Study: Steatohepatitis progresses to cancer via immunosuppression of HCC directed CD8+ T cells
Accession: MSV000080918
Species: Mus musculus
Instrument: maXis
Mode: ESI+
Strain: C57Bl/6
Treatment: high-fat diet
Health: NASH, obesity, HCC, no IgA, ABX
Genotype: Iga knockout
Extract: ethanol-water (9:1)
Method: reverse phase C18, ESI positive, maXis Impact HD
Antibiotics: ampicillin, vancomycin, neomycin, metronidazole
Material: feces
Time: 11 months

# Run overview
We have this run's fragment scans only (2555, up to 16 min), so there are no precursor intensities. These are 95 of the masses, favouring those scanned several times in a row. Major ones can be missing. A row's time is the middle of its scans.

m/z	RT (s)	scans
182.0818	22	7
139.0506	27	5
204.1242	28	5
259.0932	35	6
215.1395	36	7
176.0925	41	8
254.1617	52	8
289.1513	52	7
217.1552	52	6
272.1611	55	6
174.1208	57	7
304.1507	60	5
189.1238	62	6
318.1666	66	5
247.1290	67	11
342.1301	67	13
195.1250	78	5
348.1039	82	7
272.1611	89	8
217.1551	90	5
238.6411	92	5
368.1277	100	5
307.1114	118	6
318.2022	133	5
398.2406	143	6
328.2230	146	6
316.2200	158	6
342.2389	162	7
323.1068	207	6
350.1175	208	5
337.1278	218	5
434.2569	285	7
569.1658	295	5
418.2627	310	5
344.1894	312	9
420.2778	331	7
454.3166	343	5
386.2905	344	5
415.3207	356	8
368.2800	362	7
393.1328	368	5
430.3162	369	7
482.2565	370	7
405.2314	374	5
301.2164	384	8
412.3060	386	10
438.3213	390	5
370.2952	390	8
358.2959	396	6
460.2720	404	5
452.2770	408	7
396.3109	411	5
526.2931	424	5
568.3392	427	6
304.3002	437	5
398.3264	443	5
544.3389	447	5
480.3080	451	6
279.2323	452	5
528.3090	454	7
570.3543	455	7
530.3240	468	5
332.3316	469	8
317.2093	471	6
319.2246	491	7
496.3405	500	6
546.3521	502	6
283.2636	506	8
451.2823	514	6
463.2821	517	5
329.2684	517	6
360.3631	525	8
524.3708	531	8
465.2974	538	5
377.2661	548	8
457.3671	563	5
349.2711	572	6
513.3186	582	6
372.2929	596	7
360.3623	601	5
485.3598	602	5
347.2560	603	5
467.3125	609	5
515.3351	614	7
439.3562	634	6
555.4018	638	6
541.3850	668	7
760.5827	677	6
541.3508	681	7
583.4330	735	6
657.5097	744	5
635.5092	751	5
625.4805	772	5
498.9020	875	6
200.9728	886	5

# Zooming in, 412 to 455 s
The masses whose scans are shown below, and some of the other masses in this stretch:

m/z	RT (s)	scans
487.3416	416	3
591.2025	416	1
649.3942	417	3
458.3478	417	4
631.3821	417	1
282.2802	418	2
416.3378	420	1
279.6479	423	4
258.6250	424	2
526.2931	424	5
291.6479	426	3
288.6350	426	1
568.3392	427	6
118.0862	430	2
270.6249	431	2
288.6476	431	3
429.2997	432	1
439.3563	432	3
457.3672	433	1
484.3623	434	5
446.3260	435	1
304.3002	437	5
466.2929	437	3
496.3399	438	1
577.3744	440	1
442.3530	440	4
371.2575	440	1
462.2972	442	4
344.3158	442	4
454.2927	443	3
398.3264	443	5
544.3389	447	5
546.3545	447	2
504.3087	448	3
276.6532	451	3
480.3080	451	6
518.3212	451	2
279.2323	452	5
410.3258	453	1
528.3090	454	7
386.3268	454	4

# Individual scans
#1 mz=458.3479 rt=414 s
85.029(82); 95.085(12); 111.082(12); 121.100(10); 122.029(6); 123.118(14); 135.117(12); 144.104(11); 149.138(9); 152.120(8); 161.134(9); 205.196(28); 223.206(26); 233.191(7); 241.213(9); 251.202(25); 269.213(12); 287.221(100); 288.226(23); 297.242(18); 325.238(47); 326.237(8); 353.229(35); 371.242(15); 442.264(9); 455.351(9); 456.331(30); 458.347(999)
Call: [M+H]+ of CAR 18:1;O2, C25H47NO6 (rule-based lipid annotation).
Peaks:
85.029 = C4H5O2+
95.085 = C7H11+
111.082 = C7H11O+
123.118 = C9H15+
135.117 = C10H15+
205.196 = C15H25+
223.206 = C15H27O+
233.191 = C16H25O+
251.202 = C16H27O2+
269.213 = C16H29O3+ (C9H19NO3 lost)
287.221 = C16H31O4+ (C9H17NO2 lost)
297.242 = C18H33O3+ (C7H15NO3 lost)
325.238 = C19H33O4+ (C6H15NO2 lost)
371.242 = C20H35O6+ (C5H13N lost)
458.347 = precursor

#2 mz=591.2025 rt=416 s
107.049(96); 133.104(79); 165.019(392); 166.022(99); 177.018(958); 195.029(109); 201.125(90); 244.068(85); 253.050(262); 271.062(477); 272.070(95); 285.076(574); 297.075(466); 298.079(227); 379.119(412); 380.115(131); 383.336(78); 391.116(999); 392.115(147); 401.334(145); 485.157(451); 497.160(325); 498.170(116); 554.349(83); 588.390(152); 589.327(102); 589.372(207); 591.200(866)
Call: Ion formula probably C36H31O8+.
Peaks:
107.049 = C7H7O+
165.019 = C8H5O4+
177.018 = C9H5O4+
195.029 = C9H7O5+
253.050 = C15H9O4+
271.062 = C15H11O5+
285.076 = C16H13O5+
297.075 = C17H13O5+
379.119 = C22H19O6+
391.116 = C23H19O6+
485.157 = C29H25O7+ (C7H6O lost)
497.160 = C30H25O7+ (C6H6O lost)
591.200 = precursor

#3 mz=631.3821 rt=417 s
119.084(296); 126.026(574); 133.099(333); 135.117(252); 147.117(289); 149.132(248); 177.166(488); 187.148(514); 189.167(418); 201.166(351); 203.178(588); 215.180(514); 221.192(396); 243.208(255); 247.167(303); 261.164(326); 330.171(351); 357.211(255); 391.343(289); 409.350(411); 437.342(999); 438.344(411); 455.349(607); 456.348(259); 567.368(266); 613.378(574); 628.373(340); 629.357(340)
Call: Ion formula probably C36H55O9+.
Peaks:
135.117 = C10H15+
147.117 = C11H15+
149.132 = C11H17+
187.148 = C14H19+
201.166 = C15H21+
203.178 = C15H23+
215.180 = C16H23+
221.192 = C15H25O+
261.164 = C20H21+
357.211 = C15H33O9+
391.343 = C22H47O5+
409.350 = C29H45O+
437.342 = C30H45O2+ (C6H10O7 lost)
455.349 = C30H47O3+ (C6H8O6 lost)
567.368 = C35H51O6+ (CH2O2 + H2O lost)
613.378 = C36H53O8+ (H2O lost)

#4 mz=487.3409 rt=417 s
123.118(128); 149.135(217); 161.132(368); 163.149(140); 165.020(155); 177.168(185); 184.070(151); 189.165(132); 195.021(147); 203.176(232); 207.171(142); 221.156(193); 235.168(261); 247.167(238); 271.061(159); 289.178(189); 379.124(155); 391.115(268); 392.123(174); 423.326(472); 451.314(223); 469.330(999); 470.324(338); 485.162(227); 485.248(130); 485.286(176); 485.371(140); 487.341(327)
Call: The ion is C30H47O5+.

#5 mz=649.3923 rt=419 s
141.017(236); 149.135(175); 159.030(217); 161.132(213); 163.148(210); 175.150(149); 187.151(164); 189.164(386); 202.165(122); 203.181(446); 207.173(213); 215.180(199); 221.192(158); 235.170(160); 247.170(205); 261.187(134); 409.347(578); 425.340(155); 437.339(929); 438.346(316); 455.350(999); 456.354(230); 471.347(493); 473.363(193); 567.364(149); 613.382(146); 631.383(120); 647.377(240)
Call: Ion formula probably C36H57O10+.
Peaks:
141.017 = C6H5O4+
159.030 = C6H7O5+
161.132 = C12H17+
163.148 = C12H19+
175.150 = C13H19+
189.164 = C14H21+
203.181 = C15H23+
207.173 = C14H23O+
215.180 = C16H23+
235.170 = C15H23O2+
247.170 = C16H23O2+
261.187 = C17H25O2+
409.347 = C29H45O+
425.340 = C29H45O2+
437.339 = C30H45O2+
455.350 = C30H47O3+ (C6H10O7 lost)
471.347 = C30H47O4+ (C6H10O6 lost)
473.363 = C30H49O4+ (C6H8O6 lost)
567.364 = C35H51O6+
631.383 = C36H55O9+ (H2O lost)

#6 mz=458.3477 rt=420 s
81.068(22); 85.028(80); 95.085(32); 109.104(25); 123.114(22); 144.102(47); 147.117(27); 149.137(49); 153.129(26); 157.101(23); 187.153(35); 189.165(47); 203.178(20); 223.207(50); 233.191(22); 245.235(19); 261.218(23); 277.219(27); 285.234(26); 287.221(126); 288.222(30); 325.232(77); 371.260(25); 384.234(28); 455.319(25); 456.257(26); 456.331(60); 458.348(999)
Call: [M+H]+ of CAR 18:1;O2, C25H47NO6 (rule-based lipid annotation).
Peaks:
85.028 = C4H5O2+
95.085 = C7H11+
144.102 = C7H14NO2+
147.117 = C11H15+
153.129 = C10H17O+
157.101 = C12H13+
189.165 = C14H21+
203.178 = C15H23+
223.207 = C15H27O+
233.191 = C16H25O+
287.221 = C16H31O4+ (C9H17NO2 lost)
458.348 = precursor

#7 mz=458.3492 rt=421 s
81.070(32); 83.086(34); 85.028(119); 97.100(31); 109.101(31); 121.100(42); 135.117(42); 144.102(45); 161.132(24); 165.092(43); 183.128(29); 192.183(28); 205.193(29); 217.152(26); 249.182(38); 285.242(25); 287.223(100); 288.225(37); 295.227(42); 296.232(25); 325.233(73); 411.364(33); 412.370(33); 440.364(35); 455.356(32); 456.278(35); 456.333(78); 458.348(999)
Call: Lipid: CAR 18:1;O2 (C25H47NO6, [M+H]+). The places of the oxygens and of any double bond are not determined.
Peaks:
81.070 = C6H9+
83.086 = C6H11+
85.028 = C4H5O2+
97.100 = C7H13+
109.101 = C8H13+
121.100 = C9H13+
135.117 = C10H15+
144.102 = C7H14NO2+
161.132 = C12H17+
165.092 = C10H13O2+
285.242 = C17H33O3+ (C8H15NO3 lost)
287.223 = C16H31O4+ (C9H17NO2 lost)
295.227 = C18H31O3+ (C7H17NO3 lost)
458.348 = precursor

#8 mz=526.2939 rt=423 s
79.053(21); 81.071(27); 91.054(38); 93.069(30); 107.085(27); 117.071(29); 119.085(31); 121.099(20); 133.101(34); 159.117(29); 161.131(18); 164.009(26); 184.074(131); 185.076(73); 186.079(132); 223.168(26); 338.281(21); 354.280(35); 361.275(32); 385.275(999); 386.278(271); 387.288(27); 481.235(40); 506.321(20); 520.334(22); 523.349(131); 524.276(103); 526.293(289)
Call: The ion is C27H45NO7P+.
Peaks:
184.074 = C5H15NO4P+
385.275 = C25H37O3+ (C2H8NO4P lost)
481.235 = C25H38O7P+ (C2H7N lost)
526.293 = precursor

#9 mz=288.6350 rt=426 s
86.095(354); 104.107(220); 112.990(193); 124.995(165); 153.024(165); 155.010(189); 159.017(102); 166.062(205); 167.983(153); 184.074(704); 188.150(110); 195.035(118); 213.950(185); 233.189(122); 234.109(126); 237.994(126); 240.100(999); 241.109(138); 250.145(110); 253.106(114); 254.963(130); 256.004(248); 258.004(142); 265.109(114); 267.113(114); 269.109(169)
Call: Fragments with one fitting formula: 86.095 C5H12N+.

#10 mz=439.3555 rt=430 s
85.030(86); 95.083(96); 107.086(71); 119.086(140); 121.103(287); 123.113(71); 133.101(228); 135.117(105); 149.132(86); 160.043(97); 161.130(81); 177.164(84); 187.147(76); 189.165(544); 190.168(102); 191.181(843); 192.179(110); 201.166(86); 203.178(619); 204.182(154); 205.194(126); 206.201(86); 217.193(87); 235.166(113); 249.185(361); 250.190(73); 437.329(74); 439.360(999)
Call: The ion is C30H47O2+.
Peaks:
85.030 = C4H5O2+
107.086 = C8H11+
119.086 = C9H11+
121.103 = C9H13+
133.101 = C10H13+
135.117 = C10H15+
149.132 = C11H17+
177.164 = C13H21+
187.147 = C14H19+
189.165 = C14H21+
191.181 = C14H23+
201.166 = C15H21+
203.178 = C15H23+
205.194 = C15H25+
249.185 = C16H25O2+ (C14H22 lost)
439.360 = precursor

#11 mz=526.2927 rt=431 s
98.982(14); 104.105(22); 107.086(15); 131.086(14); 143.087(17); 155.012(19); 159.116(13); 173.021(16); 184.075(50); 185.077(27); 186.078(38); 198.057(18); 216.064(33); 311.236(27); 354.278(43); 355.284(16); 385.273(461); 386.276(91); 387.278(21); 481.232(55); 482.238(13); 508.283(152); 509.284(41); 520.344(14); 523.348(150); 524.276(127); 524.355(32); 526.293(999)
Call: The ion is C27H45NO7P+. Class: Glycerophospholipids.
Peaks:
385.273 = C25H37O3+ (C2H8NO4P lost)
481.232 = C25H38O7P+ (C2H7N lost)
508.283 = C27H43NO6P+ (H2O lost)
526.293 = precursor

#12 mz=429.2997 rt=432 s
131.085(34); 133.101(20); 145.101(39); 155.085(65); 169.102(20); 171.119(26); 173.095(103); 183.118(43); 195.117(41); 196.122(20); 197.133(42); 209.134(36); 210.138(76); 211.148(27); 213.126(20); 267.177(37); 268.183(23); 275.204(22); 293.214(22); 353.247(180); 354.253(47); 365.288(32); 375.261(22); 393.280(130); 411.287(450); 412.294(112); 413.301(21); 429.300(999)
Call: The ion is C27H41O4+.
Peaks:
131.085 = C10H11+
133.101 = C10H13+
145.101 = C11H13+
155.085 = C12H11+
169.102 = C13H13+
173.095 = C12H13O+
183.118 = C14H15+
195.117 = C15H15+
197.133 = C15H17+
209.134 = C16H17+
211.148 = C16H19+
213.126 = C15H17O+
293.214 = C18H29O3+ (C9H12O lost)
353.247 = C24H33O2+ (C3H8O2 lost)
393.280 = C27H37O2+ (2 H2O lost)
411.287 = C27H39O3+ (H2O lost)
429.300 = precursor

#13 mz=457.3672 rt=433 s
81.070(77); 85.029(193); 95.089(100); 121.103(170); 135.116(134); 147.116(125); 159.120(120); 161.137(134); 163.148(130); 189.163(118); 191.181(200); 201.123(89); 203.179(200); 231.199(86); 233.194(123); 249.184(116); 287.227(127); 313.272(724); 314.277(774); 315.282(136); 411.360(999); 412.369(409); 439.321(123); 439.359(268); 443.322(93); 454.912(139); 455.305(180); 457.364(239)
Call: The ion is C30H49O3+.
Peaks:
81.070 = C6H9+
85.029 = C4H5O2+
135.116 = C10H15+
147.116 = C11H15+
163.148 = C12H19+
189.163 = C14H21+
191.181 = C14H23+
203.179 = C15H23+
249.184 = C16H25O2+
313.272 = C19H37O3+ (C11H12 lost)
411.360 = C29H47O+ (CH2O2 lost)
439.359 = C30H47O2+ (H2O lost)
457.364 = precursor
Chance of each structure for C30H48O3 [M+H]+:
Betulinic Acid, C=C(C)C1CCC2(C(=O)O)CCC3(C)C(CCC4C5(C)CCC(O)C(C)(C)C5CCC43C)C12 (0.11)
something else (0.89)

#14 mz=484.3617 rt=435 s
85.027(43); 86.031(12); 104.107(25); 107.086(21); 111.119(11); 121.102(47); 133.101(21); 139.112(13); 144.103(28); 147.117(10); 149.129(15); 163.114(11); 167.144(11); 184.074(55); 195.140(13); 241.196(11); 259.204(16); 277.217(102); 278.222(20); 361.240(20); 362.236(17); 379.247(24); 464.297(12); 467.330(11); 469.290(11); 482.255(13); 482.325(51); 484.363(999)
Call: Lipid: CAR 20:2;O2 (C27H49NO6, [M+H]+).
Peaks:
104.107 = C5H14NO+
107.086 = C8H11+
121.102 = C9H13+
133.101 = C10H13+
139.112 = C9H15O+
144.103 = C7H14NO2+
147.117 = C11H15+
167.144 = C11H19O+
195.140 = C12H19O2+
241.196 = C18H25+
259.204 = C18H27O+
277.217 = C18H29O2+
484.363 = precursor

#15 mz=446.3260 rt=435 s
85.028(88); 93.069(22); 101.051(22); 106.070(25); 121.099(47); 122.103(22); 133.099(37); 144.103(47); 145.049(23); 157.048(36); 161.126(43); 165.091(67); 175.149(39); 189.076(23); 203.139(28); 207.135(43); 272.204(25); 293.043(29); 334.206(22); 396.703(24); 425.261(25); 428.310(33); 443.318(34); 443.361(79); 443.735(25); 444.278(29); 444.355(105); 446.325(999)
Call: Ion formula probably C27H44NO4+.

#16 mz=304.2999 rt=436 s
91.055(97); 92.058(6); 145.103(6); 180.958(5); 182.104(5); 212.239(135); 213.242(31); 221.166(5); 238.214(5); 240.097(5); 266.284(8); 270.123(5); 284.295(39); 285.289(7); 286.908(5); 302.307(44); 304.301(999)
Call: [M]+ of C21H38N: Benzododecinium, CCCCCCCCCCCC[N+](C)(C)Cc1ccccc1, or an isomer much like it. Class: Benzene and substituted derivatives.
Peaks:
91.055 = C7H7+
145.103 = C11H13+
212.239 = C14H30N+ (C7H8 lost)
266.284 = C18H36N+ (C3H2 lost)
304.301 = precursor

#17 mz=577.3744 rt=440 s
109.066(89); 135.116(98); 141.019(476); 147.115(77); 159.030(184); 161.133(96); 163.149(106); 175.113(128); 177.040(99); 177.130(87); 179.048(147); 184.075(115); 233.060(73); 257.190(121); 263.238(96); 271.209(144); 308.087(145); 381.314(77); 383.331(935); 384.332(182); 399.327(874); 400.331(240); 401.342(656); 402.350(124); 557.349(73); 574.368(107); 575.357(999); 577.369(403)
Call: Ion formula probably C33H53O8+.
Peaks:
109.066 = C7H9O+
135.116 = C10H15+
141.019 = C6H5O4+
159.030 = C6H7O5+
161.133 = C12H17+
163.149 = C12H19+
175.113 = C12H15O+
177.040 = C6H9O6+
233.060 = C16H9O2+
257.190 = C18H25O+
263.238 = C18H31O+
381.314 = C27H41O+ (C6H12O7 lost)
383.331 = C27H43O+ (C6H10O7 lost)
399.327 = C27H43O2+ (C6H10O6 lost)
401.342 = C27H45O2+ (C6H8O6 lost)
577.369 = precursor

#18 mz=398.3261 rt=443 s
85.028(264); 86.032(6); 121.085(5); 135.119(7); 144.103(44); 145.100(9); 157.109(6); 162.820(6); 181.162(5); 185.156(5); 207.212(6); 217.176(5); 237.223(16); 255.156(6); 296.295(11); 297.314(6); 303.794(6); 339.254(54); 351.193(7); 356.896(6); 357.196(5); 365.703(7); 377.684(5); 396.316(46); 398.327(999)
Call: Level 3: CAR 16:1 | C23H43NO4 | [M+H]+.
Peaks:
85.028 = C4H5O2+
144.103 = C7H14NO2+
237.223 = C16H29O+ (C7H15NO3 lost)
296.295 = C19H38NO+ (C4H6O3 lost)
339.254 = C20H35O4+ (C3H9N lost)
398.327 = precursor

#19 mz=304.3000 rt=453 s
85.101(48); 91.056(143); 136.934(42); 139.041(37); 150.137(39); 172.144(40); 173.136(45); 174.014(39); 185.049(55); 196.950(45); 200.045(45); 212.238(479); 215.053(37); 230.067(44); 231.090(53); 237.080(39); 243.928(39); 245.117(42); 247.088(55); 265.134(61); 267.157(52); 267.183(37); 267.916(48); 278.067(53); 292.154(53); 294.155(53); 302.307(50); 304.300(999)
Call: The ion is C21H38N+. Class: Benzene and substituted derivatives.
Peaks:
85.101 = C6H13+
91.056 = C7H7+
212.238 = C14H30N+ (C7H8 lost)
304.300 = precursor

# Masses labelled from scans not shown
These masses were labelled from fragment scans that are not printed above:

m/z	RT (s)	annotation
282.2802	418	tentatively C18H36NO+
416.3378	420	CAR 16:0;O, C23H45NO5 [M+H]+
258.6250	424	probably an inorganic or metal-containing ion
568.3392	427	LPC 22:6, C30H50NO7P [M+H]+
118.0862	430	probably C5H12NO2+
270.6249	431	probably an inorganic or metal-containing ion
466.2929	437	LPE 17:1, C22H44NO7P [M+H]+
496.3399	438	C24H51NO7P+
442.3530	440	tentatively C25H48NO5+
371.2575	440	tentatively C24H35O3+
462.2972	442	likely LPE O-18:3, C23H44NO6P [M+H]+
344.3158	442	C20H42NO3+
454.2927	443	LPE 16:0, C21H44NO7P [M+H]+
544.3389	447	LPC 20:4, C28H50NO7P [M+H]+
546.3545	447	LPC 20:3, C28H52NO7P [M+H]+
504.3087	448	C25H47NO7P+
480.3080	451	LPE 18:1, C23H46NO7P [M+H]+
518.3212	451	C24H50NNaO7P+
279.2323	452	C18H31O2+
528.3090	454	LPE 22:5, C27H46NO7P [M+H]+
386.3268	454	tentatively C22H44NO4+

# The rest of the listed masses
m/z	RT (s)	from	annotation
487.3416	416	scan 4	probably C30H47O5+
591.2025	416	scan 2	tentatively C36H31O8+
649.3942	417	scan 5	tentatively C36H57O10+
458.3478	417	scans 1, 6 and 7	CAR 18:1;O2, C25H47NO6 [M+H]+
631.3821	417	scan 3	tentatively C36H55O9+
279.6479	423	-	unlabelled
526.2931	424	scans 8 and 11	C27H45NO7P+
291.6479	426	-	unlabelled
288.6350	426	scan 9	unlabelled
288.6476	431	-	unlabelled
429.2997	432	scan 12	C27H41O4+
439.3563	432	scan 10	C30H47O2+
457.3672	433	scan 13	C30H49O3+
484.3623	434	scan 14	CAR 20:2;O2, C27H49NO6 [M+H]+
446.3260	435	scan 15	tentatively C27H44NO4+
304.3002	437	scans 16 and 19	Benzododecinium or an isomer, C21H38N [M]+, usually a lab contaminant
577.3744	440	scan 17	tentatively C33H53O8+
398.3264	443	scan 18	CAR 16:1, C23H43NO4 [M+H]+
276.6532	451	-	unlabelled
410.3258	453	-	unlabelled